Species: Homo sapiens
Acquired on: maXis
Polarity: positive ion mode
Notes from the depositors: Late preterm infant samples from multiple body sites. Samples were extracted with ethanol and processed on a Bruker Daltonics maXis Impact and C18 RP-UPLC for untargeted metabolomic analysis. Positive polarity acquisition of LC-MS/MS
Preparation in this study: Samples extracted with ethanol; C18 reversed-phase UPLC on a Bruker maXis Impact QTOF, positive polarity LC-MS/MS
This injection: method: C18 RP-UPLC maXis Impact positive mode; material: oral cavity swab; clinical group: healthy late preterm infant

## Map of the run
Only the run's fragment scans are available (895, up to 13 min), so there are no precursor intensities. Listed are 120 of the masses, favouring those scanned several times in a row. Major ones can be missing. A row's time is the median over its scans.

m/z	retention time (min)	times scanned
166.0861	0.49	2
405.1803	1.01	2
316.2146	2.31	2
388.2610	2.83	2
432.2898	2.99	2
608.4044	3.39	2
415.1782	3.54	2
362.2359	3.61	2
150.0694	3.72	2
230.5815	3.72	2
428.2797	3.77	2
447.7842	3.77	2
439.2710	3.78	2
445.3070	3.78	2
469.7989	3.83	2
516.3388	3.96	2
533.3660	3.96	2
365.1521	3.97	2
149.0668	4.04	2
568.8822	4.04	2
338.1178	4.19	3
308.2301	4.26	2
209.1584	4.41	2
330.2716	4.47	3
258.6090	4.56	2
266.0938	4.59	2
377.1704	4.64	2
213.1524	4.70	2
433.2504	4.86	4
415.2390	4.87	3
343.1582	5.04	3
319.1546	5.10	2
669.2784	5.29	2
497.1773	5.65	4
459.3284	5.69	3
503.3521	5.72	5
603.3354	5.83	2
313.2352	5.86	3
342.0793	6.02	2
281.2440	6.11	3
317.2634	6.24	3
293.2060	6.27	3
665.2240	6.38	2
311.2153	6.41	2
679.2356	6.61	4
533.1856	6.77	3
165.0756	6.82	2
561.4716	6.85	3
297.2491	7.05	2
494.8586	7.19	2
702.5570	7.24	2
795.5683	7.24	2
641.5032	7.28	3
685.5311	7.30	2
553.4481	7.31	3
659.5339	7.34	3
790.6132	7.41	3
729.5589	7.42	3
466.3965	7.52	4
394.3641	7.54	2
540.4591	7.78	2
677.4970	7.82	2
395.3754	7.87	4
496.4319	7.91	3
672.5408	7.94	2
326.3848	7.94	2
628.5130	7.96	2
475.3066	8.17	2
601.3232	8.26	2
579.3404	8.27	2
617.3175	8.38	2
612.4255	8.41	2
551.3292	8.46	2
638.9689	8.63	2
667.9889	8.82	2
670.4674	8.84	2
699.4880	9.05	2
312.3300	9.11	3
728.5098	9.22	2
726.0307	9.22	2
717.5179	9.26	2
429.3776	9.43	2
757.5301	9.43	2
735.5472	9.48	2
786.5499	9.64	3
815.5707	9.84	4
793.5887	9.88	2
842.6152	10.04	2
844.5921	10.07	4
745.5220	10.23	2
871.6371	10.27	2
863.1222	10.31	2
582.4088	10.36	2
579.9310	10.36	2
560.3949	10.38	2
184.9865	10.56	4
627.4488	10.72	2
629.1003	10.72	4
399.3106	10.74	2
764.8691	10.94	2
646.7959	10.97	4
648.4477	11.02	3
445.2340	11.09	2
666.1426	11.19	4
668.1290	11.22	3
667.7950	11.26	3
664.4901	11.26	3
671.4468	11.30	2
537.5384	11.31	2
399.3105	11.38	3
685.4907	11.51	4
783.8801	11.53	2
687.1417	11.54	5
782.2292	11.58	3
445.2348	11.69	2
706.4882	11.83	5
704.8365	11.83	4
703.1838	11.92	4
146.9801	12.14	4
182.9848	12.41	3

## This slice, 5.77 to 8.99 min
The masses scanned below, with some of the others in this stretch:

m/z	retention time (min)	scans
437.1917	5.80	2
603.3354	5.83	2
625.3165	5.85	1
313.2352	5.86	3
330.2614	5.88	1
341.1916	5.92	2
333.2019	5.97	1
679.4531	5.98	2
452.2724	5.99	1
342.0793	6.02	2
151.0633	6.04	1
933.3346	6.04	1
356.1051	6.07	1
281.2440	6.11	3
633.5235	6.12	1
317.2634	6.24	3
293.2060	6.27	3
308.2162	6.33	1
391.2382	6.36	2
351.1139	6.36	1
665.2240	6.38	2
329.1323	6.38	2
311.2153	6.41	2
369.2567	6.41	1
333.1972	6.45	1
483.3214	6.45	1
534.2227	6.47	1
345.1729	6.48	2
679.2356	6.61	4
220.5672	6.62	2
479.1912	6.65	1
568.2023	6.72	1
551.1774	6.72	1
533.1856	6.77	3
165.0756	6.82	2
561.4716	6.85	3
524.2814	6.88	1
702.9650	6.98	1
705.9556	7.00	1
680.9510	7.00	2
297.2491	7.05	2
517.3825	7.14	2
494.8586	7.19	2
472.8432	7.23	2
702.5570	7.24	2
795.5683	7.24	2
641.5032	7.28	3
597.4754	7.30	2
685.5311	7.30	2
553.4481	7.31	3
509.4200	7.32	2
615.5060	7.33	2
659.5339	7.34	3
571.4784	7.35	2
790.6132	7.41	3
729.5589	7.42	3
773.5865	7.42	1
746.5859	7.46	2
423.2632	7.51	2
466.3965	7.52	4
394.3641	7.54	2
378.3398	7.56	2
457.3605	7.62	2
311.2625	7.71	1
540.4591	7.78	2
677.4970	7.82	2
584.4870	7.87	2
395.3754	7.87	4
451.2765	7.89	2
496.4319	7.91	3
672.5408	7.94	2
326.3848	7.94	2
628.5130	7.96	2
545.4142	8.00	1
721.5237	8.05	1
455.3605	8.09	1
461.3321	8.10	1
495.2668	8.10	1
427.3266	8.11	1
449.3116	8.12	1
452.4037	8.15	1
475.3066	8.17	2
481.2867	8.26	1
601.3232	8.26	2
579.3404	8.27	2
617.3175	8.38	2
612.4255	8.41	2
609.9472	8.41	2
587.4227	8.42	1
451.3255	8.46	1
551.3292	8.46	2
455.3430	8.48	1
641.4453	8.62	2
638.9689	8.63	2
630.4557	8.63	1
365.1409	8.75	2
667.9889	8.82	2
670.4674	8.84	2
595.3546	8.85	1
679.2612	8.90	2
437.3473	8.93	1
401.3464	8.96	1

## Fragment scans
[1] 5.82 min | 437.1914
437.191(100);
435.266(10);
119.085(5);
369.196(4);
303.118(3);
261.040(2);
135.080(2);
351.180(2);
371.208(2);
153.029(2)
Tentative composition C24H30NaO6+. A better scan would help confirm this.

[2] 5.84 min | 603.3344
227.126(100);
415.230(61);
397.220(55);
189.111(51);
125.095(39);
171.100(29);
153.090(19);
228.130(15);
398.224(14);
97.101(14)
Tentative composition C30H51O12+. This ion alone may not settle the call.
Assigned peaks: 97.101: C7H13+ | 125.095: C8H13O+ | 153.090: C9H13O2+ | 171.100: C9H15O3+ | 189.111: C9H17O4+ | 227.126: C12H19O4+ | 397.220: C21H33O7+ | 415.230: C21H35O8+

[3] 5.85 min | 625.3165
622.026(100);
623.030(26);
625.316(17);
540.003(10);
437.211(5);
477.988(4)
Tentative composition C30H50NaO12+. A better scan would help confirm this. Much of the strong signal is not assigned to this ion.

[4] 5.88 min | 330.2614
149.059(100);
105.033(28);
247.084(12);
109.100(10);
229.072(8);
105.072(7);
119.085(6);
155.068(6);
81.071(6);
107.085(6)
C18H36NO4+; most likely C18H32O4 as [M+NH4]+. No structure assigned.
Assigned peaks: 81.071: C6H9+ | 105.033: C7H5O+ | 105.072: C8H9+ | 107.085: C8H11+ | 109.100: C8H13+ | 119.085: C9H11+ | 149.059: C9H9O2+

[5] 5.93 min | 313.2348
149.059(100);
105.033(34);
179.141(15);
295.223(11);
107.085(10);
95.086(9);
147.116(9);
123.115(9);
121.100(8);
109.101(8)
Comes out with scan 4, and the two masses fit one molecule, C18H32O4, as [M+NH4]+ there and [M+H]+ here. The ion is then C18H33O4+.
Assigned peaks: 95.086: C7H11+ | 105.033: C7H5O+ | 107.085: C8H11+ | 109.101: C8H13+ | 121.100: C9H13+ | 147.116: C11H15+ | 149.059: C9H9O2+

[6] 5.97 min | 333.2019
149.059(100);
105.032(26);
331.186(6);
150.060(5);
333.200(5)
Tentative composition C18H30NaO4+. This ion alone may not settle the call.

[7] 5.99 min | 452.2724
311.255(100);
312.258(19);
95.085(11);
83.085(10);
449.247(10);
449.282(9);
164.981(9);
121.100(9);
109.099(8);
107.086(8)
Tentative composition C21H43NO7P+. A better scan would help confirm this.
Assigned peaks: 83.085: C6H11+ | 95.085: C7H11+ | 107.086: C8H11+ | 121.100: C9H13+ | 311.255: C19H35O3+

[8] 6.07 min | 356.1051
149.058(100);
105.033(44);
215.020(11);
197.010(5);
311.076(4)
Candidate ion formulas, none certain: C12H19N3NaO8+, score 0.12. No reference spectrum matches.

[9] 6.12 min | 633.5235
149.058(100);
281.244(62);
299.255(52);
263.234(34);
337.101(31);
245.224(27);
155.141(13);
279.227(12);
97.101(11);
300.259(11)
Tentative composition C36H73O8+. A better scan would help confirm this. Much of the strong signal is not assigned to this ion.

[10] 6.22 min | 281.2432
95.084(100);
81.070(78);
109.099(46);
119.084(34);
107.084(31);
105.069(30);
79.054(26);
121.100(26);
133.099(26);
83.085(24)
Formula: undetermined. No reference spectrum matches.

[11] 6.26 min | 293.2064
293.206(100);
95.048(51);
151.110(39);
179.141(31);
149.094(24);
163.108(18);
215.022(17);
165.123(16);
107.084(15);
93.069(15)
Formula: undetermined. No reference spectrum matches.

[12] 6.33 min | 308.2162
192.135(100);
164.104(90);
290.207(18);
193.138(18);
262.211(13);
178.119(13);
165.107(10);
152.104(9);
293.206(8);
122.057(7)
Mass differences fit H2O to 290.207, CH2O2 to 262.211. Formula: undetermined. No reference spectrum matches.

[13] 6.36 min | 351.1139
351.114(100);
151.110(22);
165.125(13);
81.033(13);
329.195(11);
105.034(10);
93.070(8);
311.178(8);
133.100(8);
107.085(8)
Candidate ion formulas, none certain: C11H19N4O9+, score 0.08. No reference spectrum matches.

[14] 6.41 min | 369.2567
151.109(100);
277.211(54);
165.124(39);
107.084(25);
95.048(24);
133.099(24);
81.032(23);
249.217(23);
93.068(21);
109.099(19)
Formula: undetermined. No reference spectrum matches.

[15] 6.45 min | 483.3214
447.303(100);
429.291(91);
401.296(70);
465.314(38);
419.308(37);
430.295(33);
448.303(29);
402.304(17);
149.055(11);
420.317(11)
Mass differences fit H2O to 465.314, 2 H2O to 447.303, 3 H2O to 429.291, CH2O2 + H2O to 419.308. Candidate ion formulas, none certain: C22H48N2O7P+, score 0.29; C27H44N2NaO4+, score 0.09. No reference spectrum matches.

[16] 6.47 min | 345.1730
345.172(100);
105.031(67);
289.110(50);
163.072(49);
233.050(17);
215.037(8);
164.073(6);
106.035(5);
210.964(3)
Tentative composition C20H25O5+. This spectrum alone may not be enough to confirm it.

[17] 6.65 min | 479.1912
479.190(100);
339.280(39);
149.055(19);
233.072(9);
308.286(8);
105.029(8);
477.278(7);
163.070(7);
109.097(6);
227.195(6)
Formula: undetermined. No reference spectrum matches.

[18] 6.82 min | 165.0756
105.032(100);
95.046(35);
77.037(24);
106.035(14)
Candidate ion formulas, none certain: C7H9N4O+, score 0.26. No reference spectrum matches.

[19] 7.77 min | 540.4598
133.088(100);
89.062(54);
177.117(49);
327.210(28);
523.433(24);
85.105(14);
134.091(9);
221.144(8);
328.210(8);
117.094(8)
Tentative composition C32H62NO5+. A better scan would help confirm this.
Assigned peaks: 328.210: C17H30NO5+ | 523.433: C32H59O5+ (loss of NH3)

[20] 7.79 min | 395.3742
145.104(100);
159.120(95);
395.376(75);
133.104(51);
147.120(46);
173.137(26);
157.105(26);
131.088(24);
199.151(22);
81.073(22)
Formula: undetermined. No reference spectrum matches.

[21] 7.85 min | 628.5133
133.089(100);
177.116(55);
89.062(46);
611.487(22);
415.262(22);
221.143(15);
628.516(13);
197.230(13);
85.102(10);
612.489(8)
Mass differences fit NH3 to 611.487. By mass alone: 89.062 C4H9O2+, 85.102 C6H13+. Formula: undetermined. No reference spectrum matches.

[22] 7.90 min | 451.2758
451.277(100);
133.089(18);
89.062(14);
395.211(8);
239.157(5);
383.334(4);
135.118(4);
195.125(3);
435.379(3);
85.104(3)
Mass differences fit C4H8 to 395.211. By mass alone: 135.118 C10H15+. Formula: undetermined. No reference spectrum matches.

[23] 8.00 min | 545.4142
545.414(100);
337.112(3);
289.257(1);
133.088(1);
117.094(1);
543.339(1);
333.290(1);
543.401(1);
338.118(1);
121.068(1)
Tentative composition C32H58NaO5+. This ion alone may not settle the call.

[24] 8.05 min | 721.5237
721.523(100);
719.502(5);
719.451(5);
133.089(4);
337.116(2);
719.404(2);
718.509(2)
Tentative composition C40H74NaO9+. This ion alone may not settle the call.

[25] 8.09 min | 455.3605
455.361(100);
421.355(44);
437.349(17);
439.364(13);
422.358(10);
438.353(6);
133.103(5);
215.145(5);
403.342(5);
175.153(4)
Mass differences fit H2O to 437.349. Candidate ion formulas, none certain: C24H47N4O4+, score 0.22. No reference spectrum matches.

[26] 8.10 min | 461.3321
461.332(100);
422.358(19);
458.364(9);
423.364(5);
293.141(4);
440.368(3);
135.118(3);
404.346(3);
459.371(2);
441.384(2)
By mass alone: 135.118 C10H15+. Formula: undetermined. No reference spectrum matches.

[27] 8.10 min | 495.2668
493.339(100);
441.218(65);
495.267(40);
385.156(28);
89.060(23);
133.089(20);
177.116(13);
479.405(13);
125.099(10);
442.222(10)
Tentative composition C30H40O4P+. A better scan would help confirm this.

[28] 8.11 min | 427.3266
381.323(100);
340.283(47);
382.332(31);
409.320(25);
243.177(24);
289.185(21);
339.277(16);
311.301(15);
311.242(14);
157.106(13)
Tentative composition C28H43O3+. A better scan would help confirm this.

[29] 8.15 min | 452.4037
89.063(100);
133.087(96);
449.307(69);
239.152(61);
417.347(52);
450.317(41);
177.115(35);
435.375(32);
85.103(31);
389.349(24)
Mass differences fit NH3 to 435.375. By mass alone: 85.103 C6H13+. Formula: undetermined. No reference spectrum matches.

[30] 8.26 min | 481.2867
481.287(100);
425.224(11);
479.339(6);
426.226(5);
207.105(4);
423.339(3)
Tentative composition C32H37N2O2+. A better scan would help confirm this.
Assigned peaks: 425.224: C28H29N2O2+ (loss of C4H8) | 481.287: precursor
Candidates for C32H36N2O2 [M+H]+, with the chance of each: 4-[4-(4-butoxyanilino)phenyl]-N-(4-butoxyphenyl)aniline, CCCCOc1ccc(Nc2ccc(-c3ccc(Nc4ccc(OCCCC)cc4)cc3)cc2)cc1, p=6% | CCCCn1c2cc3c(=O)c4c(C)cc(C)cc4n(CCCC)c3cc2c(=O)c2c(C)cc(C)cc21, p=5% | 2,5,9-tributyl-12H-quinolino[2,3-b]acridine-7,14-dione, CCCCc1ccc2[nH]c3cc4c(=O)c5cc(CCCC)ccc5n(CCCC)c4cc3c(=O)c2c1, p=3% | not listed, p=86%

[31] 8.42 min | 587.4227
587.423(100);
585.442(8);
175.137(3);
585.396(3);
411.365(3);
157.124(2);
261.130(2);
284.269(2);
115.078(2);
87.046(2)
By mass alone: 157.124 C9H17O2+, 87.046 C4H7O2+. Formula: undetermined. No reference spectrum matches.

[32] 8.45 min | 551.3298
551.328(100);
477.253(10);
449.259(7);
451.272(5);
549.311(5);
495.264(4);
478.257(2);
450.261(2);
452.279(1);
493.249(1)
C33H44FN2O4+; most likely C33H43FN2O4 as [M+H]+. No structure assigned. A better scan would help confirm this.
Assigned peaks: 477.253: C29H34FN2O3+ (loss of C4H10O) | 493.249: C29H34FN2O4+ (loss of C4H10) | 495.264: C29H36FN2O4+ (loss of C4H8) | 551.328: precursor
Candidates for C33H43FN2O4 [M+H]+, with the chance of each: Cc1nc2c(cc(C3CCC(C)(C)CC3)n2C)c(-c2cc(F)c3c(c2C)CCCO3)c1C(OC(C)(C)C)C(=O)O, p=27% | not listed, p=73%

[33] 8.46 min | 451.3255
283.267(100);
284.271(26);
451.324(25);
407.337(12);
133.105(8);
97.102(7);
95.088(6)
Tentative composition C30H43O3+. A better scan would help confirm this. Much of the strong signal is not assigned to this ion.

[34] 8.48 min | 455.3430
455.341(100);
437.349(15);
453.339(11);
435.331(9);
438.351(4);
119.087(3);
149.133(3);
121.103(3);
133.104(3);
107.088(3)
By mass alone: 149.133 C11H17+. Formula: undetermined. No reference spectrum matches.

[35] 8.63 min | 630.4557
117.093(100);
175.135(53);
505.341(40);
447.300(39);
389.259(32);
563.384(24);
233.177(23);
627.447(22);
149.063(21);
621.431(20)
Tentative composition C32H65NNaO9+. This ion alone may not settle the call.

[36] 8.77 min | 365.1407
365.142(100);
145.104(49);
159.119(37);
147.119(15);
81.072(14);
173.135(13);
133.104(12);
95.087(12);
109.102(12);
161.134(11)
Tentative composition C22H21O5+.
Assigned peaks: 81.072: C6H9+ | 95.087: C7H11+ | 109.102: C8H13+ | 147.119: C11H15+ | 159.119: C12H15+ | 365.142: precursor

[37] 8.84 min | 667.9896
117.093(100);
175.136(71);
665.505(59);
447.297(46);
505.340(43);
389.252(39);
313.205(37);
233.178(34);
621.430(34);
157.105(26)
Formula: undetermined. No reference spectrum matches.

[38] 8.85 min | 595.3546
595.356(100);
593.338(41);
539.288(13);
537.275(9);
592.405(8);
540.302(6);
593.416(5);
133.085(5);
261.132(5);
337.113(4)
Mass differences fit C4H8 to 539.288. Formula: undetermined. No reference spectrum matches.

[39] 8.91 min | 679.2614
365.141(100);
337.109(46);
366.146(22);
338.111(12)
Candidate ion formulas, none certain: C33H43O15+, score 0.47. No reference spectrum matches.

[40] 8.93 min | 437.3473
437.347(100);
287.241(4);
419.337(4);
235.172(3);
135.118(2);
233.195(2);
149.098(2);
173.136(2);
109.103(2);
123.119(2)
Ion formula C30H45O2+; adduct and structure open. A better scan would help confirm this.

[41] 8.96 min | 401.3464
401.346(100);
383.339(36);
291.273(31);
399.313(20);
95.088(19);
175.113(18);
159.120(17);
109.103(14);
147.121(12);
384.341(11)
Ion formula C27H45O2+; adduct and structure open. A better scan would help confirm this.

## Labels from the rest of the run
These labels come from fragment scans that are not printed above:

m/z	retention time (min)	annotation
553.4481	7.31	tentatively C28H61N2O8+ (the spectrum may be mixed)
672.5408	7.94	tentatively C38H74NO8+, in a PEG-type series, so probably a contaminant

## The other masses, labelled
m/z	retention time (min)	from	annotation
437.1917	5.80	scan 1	tentatively C24H30NaO6+
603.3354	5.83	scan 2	tentatively C30H51O12+
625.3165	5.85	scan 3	tentatively C30H50NaO12+ (the spectrum may be mixed)
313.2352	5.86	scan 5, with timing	probably [M+H]+ of the molecule that gives 330.2614 (C18H32O4)
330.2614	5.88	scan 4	probably C18H32O4 [M+NH4]+
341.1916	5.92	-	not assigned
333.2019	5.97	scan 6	tentatively C18H30NaO4+
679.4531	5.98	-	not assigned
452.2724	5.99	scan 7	tentatively C21H43NO7P+
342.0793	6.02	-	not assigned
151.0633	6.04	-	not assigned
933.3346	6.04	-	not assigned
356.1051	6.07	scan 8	not assigned
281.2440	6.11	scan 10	not assigned
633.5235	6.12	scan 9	tentatively C36H73O8+ (the spectrum may be mixed)
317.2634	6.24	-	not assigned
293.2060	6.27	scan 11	not assigned
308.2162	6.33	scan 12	not assigned
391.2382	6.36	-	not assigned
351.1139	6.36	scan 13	not assigned
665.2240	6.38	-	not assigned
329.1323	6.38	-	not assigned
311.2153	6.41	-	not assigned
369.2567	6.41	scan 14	not assigned
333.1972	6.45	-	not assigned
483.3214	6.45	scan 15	not assigned
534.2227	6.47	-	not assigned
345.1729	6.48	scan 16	tentatively C20H25O5+
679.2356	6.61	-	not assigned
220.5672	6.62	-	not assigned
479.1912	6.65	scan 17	not assigned
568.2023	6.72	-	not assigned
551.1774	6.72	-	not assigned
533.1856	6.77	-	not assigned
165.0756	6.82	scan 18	not assigned
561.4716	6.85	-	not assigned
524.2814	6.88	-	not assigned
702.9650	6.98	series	probably a PEG-type polymer or detergent, in a series 44.026 Da apart in neutral mass
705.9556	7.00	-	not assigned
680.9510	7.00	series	probably a PEG-type polymer or detergent, in a series 44.026 Da apart in neutral mass
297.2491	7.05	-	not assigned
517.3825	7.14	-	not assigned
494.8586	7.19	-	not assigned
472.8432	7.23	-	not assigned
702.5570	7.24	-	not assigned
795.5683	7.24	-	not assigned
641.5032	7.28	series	probably a PEG-type polymer or detergent, in a series 44.026 Da apart in neutral mass
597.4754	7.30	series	probably a PEG-type polymer or detergent, in a series 44.026 Da apart in neutral mass
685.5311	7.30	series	probably a PEG-type polymer or detergent, in a series 44.026 Da apart in neutral mass
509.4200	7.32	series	probably a PEG-type polymer or detergent, in a series 44.026 Da apart in neutral mass
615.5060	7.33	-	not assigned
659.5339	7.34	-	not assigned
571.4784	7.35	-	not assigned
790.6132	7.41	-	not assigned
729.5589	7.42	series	probably a PEG-type polymer or detergent, in a series 44.026 Da apart in neutral mass
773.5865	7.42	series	probably a PEG-type polymer or detergent, in a series 44.026 Da apart in neutral mass
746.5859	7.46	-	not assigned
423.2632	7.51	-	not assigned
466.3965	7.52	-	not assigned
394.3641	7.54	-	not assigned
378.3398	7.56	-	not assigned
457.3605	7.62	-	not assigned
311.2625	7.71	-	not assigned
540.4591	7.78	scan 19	tentatively C32H62NO5+, in a PEG-type series, so probably a contaminant
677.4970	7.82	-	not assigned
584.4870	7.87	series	probably a PEG-type polymer or detergent, in a series 44.026 Da apart in neutral mass
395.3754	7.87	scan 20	not assigned
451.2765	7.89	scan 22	not assigned
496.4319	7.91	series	probably a PEG-type polymer or detergent, in a series 44.026 Da apart in neutral mass
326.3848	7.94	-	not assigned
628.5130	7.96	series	probably a PEG-type polymer or detergent, in a series 44.026 Da apart in neutral mass
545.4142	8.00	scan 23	tentatively C32H58NaO5+
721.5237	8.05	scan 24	tentatively C40H74NaO9+
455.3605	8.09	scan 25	not assigned
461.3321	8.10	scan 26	not assigned
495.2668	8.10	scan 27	tentatively C30H40O4P+
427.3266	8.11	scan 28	tentatively C28H43O3+
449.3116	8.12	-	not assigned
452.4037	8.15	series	probably a PEG-type polymer or detergent, in a series 44.026 Da apart in neutral mass
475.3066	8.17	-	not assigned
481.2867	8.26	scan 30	tentatively C32H37N2O2+
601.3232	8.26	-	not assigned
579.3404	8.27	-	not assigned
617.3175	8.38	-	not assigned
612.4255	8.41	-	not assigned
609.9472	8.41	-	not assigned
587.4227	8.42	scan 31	not assigned
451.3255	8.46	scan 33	tentatively C30H43O3+ (the spectrum may be mixed)
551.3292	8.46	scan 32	probably C33H43FN2O4 [M+H]+
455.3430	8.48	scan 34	not assigned
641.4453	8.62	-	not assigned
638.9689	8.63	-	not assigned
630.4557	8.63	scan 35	tentatively C32H65NNaO9+
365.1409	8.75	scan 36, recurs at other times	tentatively C22H21O5+ (perhaps background, or a peak's tail)
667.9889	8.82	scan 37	not assigned
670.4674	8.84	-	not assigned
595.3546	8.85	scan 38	not assigned
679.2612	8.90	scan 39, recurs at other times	not assigned (perhaps background, or a peak's tail)
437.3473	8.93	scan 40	probably C30H45O2+
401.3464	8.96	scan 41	probably C27H45O2+

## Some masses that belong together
- At 5.88 min, 2 masses probably come from one molecule, C18H32O4: 330.2614 [M+NH4]+ and 313.2352 [M+H]+.